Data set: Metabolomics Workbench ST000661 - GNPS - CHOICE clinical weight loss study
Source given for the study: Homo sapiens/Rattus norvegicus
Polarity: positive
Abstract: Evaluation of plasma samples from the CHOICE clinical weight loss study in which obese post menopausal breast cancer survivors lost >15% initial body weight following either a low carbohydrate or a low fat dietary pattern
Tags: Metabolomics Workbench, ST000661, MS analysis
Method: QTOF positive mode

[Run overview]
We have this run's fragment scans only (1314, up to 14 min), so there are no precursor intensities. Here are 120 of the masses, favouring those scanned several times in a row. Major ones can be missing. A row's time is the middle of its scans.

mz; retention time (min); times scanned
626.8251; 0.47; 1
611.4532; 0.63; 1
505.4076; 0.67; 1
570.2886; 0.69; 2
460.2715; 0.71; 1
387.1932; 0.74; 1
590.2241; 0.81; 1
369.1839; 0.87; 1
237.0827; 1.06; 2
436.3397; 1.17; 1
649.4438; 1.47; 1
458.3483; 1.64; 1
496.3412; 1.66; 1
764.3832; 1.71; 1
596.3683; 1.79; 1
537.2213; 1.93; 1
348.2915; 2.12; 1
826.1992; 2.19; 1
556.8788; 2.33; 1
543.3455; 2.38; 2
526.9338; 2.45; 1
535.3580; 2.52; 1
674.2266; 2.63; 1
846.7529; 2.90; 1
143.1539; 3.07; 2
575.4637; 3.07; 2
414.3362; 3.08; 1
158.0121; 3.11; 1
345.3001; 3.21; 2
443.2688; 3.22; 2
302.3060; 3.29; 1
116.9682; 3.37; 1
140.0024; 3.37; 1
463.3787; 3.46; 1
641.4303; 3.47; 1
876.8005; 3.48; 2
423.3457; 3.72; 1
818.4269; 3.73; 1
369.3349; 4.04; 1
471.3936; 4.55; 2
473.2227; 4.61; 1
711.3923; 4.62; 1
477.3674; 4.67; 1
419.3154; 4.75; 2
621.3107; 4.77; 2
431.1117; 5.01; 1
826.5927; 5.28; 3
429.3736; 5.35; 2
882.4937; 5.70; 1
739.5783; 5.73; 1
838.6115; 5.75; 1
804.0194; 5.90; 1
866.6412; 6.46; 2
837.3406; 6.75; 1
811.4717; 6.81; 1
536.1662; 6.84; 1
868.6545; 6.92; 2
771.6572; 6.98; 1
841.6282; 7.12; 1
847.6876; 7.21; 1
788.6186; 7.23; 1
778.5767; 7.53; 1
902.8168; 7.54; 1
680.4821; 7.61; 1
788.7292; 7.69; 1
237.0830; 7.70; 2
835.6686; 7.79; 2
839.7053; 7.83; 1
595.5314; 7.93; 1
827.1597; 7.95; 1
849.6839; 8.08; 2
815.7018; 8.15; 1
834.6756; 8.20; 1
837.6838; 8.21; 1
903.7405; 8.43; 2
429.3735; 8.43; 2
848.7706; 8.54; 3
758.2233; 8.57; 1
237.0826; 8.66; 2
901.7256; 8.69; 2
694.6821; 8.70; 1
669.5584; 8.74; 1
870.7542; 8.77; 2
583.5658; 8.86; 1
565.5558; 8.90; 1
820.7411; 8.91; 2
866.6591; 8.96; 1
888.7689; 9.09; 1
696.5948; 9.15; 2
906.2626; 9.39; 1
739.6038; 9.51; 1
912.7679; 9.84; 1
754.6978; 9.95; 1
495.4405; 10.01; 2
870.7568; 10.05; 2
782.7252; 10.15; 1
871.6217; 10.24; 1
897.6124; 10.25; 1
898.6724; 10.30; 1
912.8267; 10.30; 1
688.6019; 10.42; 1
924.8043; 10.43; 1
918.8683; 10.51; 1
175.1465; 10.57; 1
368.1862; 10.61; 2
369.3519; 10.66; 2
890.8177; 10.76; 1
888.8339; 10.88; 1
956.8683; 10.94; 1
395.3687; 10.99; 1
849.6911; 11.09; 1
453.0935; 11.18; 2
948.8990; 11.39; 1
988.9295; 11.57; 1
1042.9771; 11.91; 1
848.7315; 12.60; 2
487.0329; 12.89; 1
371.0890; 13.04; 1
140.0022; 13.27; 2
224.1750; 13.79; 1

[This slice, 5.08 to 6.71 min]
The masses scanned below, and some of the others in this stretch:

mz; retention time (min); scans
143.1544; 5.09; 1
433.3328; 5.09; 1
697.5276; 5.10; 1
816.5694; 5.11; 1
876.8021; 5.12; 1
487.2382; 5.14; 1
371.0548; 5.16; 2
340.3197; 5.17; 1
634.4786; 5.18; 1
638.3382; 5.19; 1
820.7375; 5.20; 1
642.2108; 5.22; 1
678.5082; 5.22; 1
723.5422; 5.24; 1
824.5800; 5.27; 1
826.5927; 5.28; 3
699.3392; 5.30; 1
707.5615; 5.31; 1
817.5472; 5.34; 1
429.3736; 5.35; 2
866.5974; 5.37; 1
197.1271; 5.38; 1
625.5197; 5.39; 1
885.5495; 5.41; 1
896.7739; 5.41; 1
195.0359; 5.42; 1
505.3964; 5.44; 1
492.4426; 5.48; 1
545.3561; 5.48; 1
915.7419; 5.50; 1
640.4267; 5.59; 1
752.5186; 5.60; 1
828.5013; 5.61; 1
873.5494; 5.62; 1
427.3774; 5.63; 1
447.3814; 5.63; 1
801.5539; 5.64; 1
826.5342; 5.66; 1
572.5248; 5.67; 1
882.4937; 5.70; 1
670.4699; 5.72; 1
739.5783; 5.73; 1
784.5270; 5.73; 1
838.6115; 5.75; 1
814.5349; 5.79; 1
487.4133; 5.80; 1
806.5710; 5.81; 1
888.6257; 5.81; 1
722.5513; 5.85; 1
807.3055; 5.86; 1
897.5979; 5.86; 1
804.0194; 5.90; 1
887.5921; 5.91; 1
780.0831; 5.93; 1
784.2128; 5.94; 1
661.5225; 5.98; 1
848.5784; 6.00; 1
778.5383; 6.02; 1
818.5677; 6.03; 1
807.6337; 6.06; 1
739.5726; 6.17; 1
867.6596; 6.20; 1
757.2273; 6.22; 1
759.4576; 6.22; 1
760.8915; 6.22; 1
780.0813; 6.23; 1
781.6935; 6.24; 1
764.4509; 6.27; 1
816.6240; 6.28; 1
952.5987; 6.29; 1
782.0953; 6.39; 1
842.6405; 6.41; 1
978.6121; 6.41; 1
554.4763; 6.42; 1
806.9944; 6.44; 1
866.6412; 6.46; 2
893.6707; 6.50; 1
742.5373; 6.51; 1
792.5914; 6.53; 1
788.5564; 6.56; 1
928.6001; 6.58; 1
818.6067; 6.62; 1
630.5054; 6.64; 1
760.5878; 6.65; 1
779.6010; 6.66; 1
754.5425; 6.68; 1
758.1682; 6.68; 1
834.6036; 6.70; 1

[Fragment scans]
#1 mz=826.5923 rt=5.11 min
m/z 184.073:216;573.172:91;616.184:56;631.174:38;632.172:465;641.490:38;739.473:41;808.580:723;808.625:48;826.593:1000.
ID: Best ion formula, uncertain: C46H85NO9P+. This scan alone may not settle the call.

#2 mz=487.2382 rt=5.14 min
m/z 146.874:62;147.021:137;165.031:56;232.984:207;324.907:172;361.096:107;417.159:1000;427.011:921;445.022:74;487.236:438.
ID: Best ion formula, uncertain: C24H41O6P2+. This scan alone may not settle the call.

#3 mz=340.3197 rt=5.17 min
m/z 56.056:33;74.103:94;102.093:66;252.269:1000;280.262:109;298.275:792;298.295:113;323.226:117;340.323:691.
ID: Best ion formula, uncertain: C21H42NO2+.
Assigned peaks: 252.269 C17H34N+ loss of C4H8O2; 298.275 C18H36NO2+ loss of C3H6; 340.323 precursor

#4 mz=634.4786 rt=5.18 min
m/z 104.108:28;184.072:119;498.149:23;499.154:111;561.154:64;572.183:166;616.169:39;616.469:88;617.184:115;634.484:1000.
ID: Best ion formula, uncertain: C34H69NO7P+. This scan alone may not settle the call.

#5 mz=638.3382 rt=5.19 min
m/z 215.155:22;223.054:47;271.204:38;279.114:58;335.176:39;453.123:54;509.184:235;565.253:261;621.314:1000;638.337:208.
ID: Best ion formula, uncertain: C33H54NO7P2+.
Assigned peaks: 453.123 C21H27O7P2+; 509.184 C25H35O7P2+; 565.253 C29H43O7P2+ loss of C4H11N; 621.314 C33H51O7P2+ loss of NH3; 638.337 precursor
Chance of each structure for C33H50O7P2 [M+NH4]+: CC(C)(C)c1ccc(OP2OCC3(CO2)COP(=O)(Oc2ccc(C(C)(C)C)cc2C(C)(C)C)OC3)c(C(C)(C)C)c1 (0.39); none of these (0.61)

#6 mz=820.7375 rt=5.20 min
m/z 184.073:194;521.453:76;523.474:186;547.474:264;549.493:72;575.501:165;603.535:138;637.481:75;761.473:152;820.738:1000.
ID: Level 4: C51H98NO6+.
Assigned peaks: 523.474 C33H63O4+; 547.474 C35H63O4+; 549.493 C35H65O4+; 575.501 C37H67O4+; 603.535 C39H71O4+; 820.738 precursor

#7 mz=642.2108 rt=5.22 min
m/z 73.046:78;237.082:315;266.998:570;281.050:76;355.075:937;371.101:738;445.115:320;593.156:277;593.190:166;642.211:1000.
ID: Reads as siloxane background ion.

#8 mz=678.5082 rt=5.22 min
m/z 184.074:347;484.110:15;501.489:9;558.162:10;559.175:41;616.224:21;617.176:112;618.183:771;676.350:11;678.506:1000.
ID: Ion formula C36H73NO8P+; adduct and structure open.

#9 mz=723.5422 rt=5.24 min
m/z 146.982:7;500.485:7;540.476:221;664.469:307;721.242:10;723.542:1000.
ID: Likely formula C39H77N2O6P ([M+Na]+, ion C39H77N2NaO6P+).
Assigned peaks: 664.469 C36H68NNaO6P+ loss of C3H9N; 723.542 precursor

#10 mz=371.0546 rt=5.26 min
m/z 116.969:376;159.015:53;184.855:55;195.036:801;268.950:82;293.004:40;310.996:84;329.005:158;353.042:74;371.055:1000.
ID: Reads as metal adduct ion.

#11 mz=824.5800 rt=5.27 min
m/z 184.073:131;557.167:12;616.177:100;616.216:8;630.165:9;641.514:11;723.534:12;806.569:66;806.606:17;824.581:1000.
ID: Likely the lipid PC 38:5;O (C46H82NO9P, [M+H]+).
Assigned peaks: 184.073 C5H15NO4P+; 723.534 C42H76O7P+; 806.569 C46H81NO8P+ loss of H2O; 824.581 precursor

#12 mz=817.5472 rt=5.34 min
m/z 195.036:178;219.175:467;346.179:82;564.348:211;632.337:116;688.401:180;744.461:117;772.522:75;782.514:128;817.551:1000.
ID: Likely formula C48H69N3O7 ([M+NH4]+, ion C48H73N4O7+).
Assigned peaks: 219.175 C15H23O+; 564.348 C33H46N3O5+; 632.337 C36H46N3O7+; 688.401 C40H54N3O7+; 744.461 C44H62N3O7+ loss of C4H11N; 782.514 C48H68N3O6+ loss of H2O + NH3; 817.551 precursor
Chance of each structure for C48H69N3O7 [M+NH4]+: CC(C)(C)c1cc(Cn2c(=O)n(Cc3cc(C(C)(C)C)c(O)c(C(C)(C)C)c3)c(=O)n(C(O)c3cc(C(C)(C)C)c(O)c(C(C)(C)C)c3)c2=O)cc(C(C)(C)C)c1O (in silico) (0.12); CC(C)(C)c1cc(Cn2c(=O)n(Cc3cc(C(C)(C)C)c(O)c(C(C)(C)C)c3)c(=O)n(Cc3cc(C(C)(C)C)c(O)c(C(C)(C)CO)c3)c2=O)cc(C(C)(C)C)c1O (in silico) (0.04); none of these (0.84)

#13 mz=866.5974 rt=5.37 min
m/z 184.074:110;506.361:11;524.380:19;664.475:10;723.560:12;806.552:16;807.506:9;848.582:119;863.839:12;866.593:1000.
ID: Likely the lipid PC 40:6;O2 (C48H84NO10P, [M+H]+).
Assigned peaks: 184.074 C5H15NO4P+; 506.361 C26H53NO6P+; 664.475 C38H67NO6P+; 806.552 C46H79O9P+•; 848.582 C48H83NO9P+ loss of H2O; 866.593 precursor

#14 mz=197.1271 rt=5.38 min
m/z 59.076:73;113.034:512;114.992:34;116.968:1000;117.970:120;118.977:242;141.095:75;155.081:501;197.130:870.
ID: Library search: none. No confident formula. Mass differences fit C3H6 to 155.081. Low-mass fragments fit 113.034 C4H5N2O2+.

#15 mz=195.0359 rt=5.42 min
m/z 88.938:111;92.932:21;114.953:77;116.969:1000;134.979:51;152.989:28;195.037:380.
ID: Reads as inorganic or metal-containing ion.

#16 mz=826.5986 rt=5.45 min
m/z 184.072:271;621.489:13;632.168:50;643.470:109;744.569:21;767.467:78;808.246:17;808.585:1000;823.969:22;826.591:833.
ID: Tentatively the lipid PC 38:4;O (C46H84NO9P, [M+H]+). This scan alone may not settle the call.
Assigned peaks: 643.470 C36H68O7P+; 808.585 C46H83NO8P+ loss of H2O; 826.591 precursor

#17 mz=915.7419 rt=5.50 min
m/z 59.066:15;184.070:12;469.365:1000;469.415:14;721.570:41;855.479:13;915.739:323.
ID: Ion formula C58H100NaO6+; adduct and structure open. Another ion of the same compound would help confirm this.

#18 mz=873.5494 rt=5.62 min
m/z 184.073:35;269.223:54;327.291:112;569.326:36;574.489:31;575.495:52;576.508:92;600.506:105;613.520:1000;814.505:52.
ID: [M+H]+ of PI 37:4, C46H81O13P.
Assigned peaks: 327.291 C20H39O3+; 613.520 C40H69O4+

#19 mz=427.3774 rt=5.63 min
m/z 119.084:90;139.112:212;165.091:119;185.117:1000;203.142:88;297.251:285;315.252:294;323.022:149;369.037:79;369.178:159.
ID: Likely formula C26H50O4 ([M+H]+, ion C26H51O4+).
Assigned peaks: 139.112 C9H15O+; 165.091 C10H13O2+; 185.117 C10H17O3+; 315.252 C18H35O4+
Chance of each structure for C26H50O4 [M+H]+: bis (2ethylhexyl) sebacate, CCCCC(CC)COC(=O)CCCCCCCCC(=O)OCC(CC)CCCC (0.06); Dioctyl sebacate, CCCCCCCCOC(=O)CCCCCCCCC(=O)OCCCCCCCC (0.04); none of these (0.90)

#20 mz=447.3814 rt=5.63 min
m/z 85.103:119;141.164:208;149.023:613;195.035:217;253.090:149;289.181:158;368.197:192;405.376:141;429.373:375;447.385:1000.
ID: Likely formula C29H50O3 ([M+H]+, ion C29H51O3+).

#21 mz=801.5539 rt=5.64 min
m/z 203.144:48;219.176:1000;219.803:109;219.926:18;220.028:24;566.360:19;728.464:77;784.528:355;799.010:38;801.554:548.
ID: Tentatively Irganox 3114, CC(C)(C)c1cc(Cn2c(=O)n(Cc3cc(C(C)(C)C)c(O)c(C(C)(C)C)c3)c(=O)n(Cc3cc(C(C)(C)C)c(O)c(C(C)(C)C)c3)c2=O)cc(C(C)(C)C)c1O (C48H69N3O6, [M+NH4]+).
Assigned peaks: 203.144 C14H19O+; 219.176 C15H23O+; 728.464 C44H62N3O6+ loss of C4H11N; 784.528 C48H70N3O6+ loss of NH3; 801.554 precursor
Chance of each structure for C48H69N3O6 [M+NH4]+: Irganox 3114, CC(C)(C)c1cc(Cn2c(=O)n(Cc3cc(C(C)(C)C)c(O)c(C(C)(C)C)c3)c(=O)n(Cc3cc(C(C)(C)C)c(O)c(C(C)(C)C)c3)c2=O)cc(C(C)(C)C)c1O (0.66); none of these (0.34)

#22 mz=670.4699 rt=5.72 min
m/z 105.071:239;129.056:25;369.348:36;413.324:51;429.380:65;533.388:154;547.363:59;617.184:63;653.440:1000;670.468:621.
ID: [M+NH4]+ of C40H60O7; a weak lead is CCCCCCCCCCCCCCCCCC(=O)OCC(O)C1OC(c2ccc(C)cc2)OC2COC(c3ccc(C)cc3)OC21 or something close to it.
Assigned peaks: 547.363 C32H51O7+; 653.440 C40H61O7+ loss of NH3; 670.468 precursor

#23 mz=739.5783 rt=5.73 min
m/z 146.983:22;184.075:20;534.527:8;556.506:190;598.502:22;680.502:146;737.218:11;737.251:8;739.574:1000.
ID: Likely formula C40H81N2O6P ([M+Na]+, ion C40H81N2NaO6P+). Likely class: Sphingolipids.
Assigned peaks: 680.502 C37H72NNaO6P+ loss of C3H9N; 739.574 precursor

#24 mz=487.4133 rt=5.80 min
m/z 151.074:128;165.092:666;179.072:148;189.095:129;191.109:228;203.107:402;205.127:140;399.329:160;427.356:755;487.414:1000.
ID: Best ion formula, uncertain: C32H55O3+.
Assigned peaks: 165.092 C10H13O2+; 179.072 C10H11O3+; 203.107 C13H15O2+; 399.329 C27H43O2+ loss of C5H12O; 427.356 C29H47O2+ loss of C3H8O; 487.414 precursor
Chance of each structure for C32H54O3 [M+H]+: C=CCOCc1c(O)c(C)c(C)c2c1CCC(C)(CCCC(C)CCCC(C)CCCC(C)C)O2 (0.21); Cc1c(C)c2c(c(C)c1OCC1CO1)CCC(C)(CCCC(C)CCCC(C)CCCC(C)C)O2 (0.19); Cc1c(C)c2c(c(C)c1O)CC(CC1CO1)C(C)(CCCC(C)CCCC(C)CCCC(C)C)O2 (0.08); Cc1c(C)c2c(c(C)c1O)CC(OC1CC1)C(C)(CCCC(C)CCCC(C)CCCC(C)C)O2 (0.06); none of these (0.46)

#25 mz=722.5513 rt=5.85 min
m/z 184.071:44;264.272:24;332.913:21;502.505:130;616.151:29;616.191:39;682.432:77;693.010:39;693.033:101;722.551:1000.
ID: Best ion formula, uncertain: C42H77NO6P+. This scan alone may not settle the call.

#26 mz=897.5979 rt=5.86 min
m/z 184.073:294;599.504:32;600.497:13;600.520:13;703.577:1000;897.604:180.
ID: Best ion formula, uncertain: C48H86N2O11P+.
Assigned peaks: 184.073 C5H15NO4P+; 897.604 precursor
Chance of each structure for C48H82NO11P [M+NH4]+: PC(20:4(8Z,11Z,14Z,17Z)/PGE1), CCC=CCC=CCC=CCC=CCCCCCCC(=O)OCC(COP(=O)([O-])OCC[N+](C)(C)C)OC(=O)CCCCCCC1C(=O)CC(O)C1C=CC(O)CCCCC (0.11); PC(20:4(5Z,8Z,11Z,14Z)/PGD1), CCCCCC=CCC=CCC=CCC=CCCCC(=O)OCC(COP(=O)([O-])OCC[N+](C)(C)C)OC(=O)CCCCCCC1C(O)CC(=O)C1C=CC(O)CCCCC (0.04); none of these (0.85)

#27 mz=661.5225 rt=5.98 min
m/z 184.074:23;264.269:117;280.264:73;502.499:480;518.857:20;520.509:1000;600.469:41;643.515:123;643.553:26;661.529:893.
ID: Likely the lipid PE-Cer 34:1;O2 (C36H73N2O6P, [M+H]+).
Assigned peaks: 264.269 C18H34N+; 280.264 C18H34NO+; 502.499 C34H64NO+; 520.509 C34H66NO2+; 643.515 C36H72N2O5P+ loss of H2O; 661.529 precursor

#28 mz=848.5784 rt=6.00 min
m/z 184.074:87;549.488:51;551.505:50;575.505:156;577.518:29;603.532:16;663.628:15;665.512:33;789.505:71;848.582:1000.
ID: Likely the lipid PC 38:4;O (C46H84NO9P, [M+Na]+). This scan alone may not settle the call.
Assigned peaks: 789.505 C43H75NaO9P+ loss of C3H9N; 848.582 precursor

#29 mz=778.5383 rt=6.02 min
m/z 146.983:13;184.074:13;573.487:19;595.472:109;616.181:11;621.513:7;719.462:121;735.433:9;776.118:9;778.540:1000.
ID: Best ion formula, uncertain: C42H78NNaO8P+.
Assigned peaks: 146.983 C2H5NaO4P+; 719.462 C39H69NaO8P+ loss of C3H9N; 778.540 precursor

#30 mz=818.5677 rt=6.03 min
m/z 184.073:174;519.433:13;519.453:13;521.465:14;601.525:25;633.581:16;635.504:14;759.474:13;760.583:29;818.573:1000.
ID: Best ion formula, uncertain: C42H81N3O10P+. Another ion of the same compound would help confirm this.

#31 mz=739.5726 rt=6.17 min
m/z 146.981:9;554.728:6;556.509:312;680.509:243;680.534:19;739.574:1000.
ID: Likely formula C40H81N2O6P ([M+Na]+, ion C40H81N2NaO6P+). This scan alone may not settle the call.
Assigned peaks: 680.534 C38H76NNaO5P+ loss of C2H5NO; 739.574 precursor

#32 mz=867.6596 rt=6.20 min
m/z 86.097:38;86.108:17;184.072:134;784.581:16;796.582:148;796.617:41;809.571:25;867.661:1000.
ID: Likely formula C49H88NO8P ([M+NH4]+, ion C49H92N2O8P+).
Assigned peaks: 86.097 C5H12N+; 784.581 C48H81O6P+•; 796.582 C45H83NO8P+ loss of C4H9N; 796.617 C45H85N2O7P+•; 867.661 precursor

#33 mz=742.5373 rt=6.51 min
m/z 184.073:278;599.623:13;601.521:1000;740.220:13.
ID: Ion formula C41H77NO8P+; adduct and structure open.
Assigned peaks: 184.073 C5H15NO4P+; 601.521 C39H69O4+

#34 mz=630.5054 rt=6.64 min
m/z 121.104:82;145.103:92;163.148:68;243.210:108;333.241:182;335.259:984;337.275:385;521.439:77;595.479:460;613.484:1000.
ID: Likely formula C39H64O5 ([M+NH4]+, ion C39H68NO5+).
Assigned peaks: 163.148 C12H19+; 243.210 C18H27+; 333.241 C21H33O3+; 335.259 C21H35O3+; 337.275 C21H37O3+; 521.439 C36H57O2+; 613.484 C39H65O5+ loss of NH3

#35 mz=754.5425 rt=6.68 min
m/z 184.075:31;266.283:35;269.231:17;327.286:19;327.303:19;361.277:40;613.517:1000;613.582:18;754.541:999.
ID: Lipid: PE 37:4 (C42H76NO8P, [M+H]+). Sum composition; the individual chains are not resolved.
Assigned peaks: 613.517 C40H69O4+; 754.541 precursor

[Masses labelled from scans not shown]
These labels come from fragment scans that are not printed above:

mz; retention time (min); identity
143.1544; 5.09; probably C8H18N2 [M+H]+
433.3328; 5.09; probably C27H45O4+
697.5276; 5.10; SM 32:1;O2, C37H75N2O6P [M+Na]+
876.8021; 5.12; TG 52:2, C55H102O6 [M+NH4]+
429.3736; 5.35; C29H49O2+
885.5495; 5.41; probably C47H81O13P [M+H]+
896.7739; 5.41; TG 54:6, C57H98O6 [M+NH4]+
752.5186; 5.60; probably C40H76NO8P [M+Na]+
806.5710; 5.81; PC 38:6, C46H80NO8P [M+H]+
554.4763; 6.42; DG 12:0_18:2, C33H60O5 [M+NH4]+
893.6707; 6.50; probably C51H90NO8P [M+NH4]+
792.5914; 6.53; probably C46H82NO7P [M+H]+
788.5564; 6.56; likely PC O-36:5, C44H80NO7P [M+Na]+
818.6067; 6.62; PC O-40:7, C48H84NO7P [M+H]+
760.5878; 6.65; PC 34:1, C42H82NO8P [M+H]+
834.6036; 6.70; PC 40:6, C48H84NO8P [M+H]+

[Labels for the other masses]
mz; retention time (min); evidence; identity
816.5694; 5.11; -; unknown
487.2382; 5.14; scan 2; tentatively C24H41O6P2+
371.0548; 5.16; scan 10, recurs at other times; probably a metal adduct ion (perhaps background, or a peak's tail)
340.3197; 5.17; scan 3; tentatively C21H42NO2+
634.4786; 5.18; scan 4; tentatively C34H69NO7P+
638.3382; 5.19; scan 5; tentatively C33H54NO7P2+
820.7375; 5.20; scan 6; C51H98NO6+
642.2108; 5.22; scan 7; probably a siloxane background ion
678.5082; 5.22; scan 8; probably C36H73NO8P+
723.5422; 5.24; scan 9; probably C39H77N2O6P [M+Na]+
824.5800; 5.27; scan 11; likely PC 38:5;O, C46H82NO9P [M+H]+
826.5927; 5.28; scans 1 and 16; tentatively PC 38:4;O, C46H84NO9P [M+H]+
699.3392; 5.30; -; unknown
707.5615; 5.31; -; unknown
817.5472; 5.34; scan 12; probably C48H69N3O7 [M+NH4]+
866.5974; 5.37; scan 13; likely PC 40:6;O2, C48H84NO10P [M+H]+
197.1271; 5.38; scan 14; unknown
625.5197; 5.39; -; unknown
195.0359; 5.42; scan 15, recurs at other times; probably an inorganic or metal-containing ion (perhaps background, or a peak's tail)
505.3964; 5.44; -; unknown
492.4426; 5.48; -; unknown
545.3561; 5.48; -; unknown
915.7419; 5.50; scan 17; probably C58H100NaO6+
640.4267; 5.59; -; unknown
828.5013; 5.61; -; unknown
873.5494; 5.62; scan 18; PI 37:4, C46H81O13P [M+H]+
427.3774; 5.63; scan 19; probably C26H50O4 [M+H]+
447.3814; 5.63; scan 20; probably C29H50O3 [M+H]+
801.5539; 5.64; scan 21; tentatively Irganox 3114, C48H69N3O6 [M+NH4]+, usually a lab contaminant
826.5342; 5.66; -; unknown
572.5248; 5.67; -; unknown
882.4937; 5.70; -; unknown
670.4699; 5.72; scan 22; tentatively CCCCCCCCCCCCCCCCCC(=O)OCC(O)C1OC(c2ccc(C)cc2)OC2COC(c3ccc(C)cc3)OC21 or an isomer, C40H60O7 [M+NH4]+, usually a lab contaminant
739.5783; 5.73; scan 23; probably C40H81N2O6P [M+Na]+
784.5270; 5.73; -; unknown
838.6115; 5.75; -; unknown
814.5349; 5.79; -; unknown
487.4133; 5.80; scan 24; tentatively C32H55O3+
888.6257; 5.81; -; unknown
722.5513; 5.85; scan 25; tentatively C42H77NO6P+
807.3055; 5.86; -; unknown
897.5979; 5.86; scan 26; tentatively C48H86N2O11P+
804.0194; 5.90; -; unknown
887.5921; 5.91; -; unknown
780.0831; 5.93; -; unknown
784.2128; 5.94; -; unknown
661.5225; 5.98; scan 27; likely PE-Cer 34:1;O2, C36H73N2O6P [M+H]+
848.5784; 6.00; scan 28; likely PC 38:4;O, C46H84NO9P [M+Na]+
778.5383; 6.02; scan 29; tentatively C42H78NNaO8P+
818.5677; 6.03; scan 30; tentatively C42H81N3O10P+
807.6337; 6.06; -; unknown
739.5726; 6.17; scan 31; probably C40H81N2O6P [M+Na]+
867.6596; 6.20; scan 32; probably C49H88NO8P [M+NH4]+
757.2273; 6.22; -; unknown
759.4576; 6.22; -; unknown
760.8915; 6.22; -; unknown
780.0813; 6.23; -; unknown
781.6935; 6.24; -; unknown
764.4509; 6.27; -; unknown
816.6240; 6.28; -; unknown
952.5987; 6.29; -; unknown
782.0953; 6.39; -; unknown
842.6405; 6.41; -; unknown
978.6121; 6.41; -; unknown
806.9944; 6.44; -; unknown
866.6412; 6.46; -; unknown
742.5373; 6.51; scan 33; C41H77NO8P+
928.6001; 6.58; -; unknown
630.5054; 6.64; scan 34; probably C39H64O5 [M+NH4]+
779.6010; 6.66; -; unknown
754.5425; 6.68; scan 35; PE 37:4, C42H76NO8P [M+H]+
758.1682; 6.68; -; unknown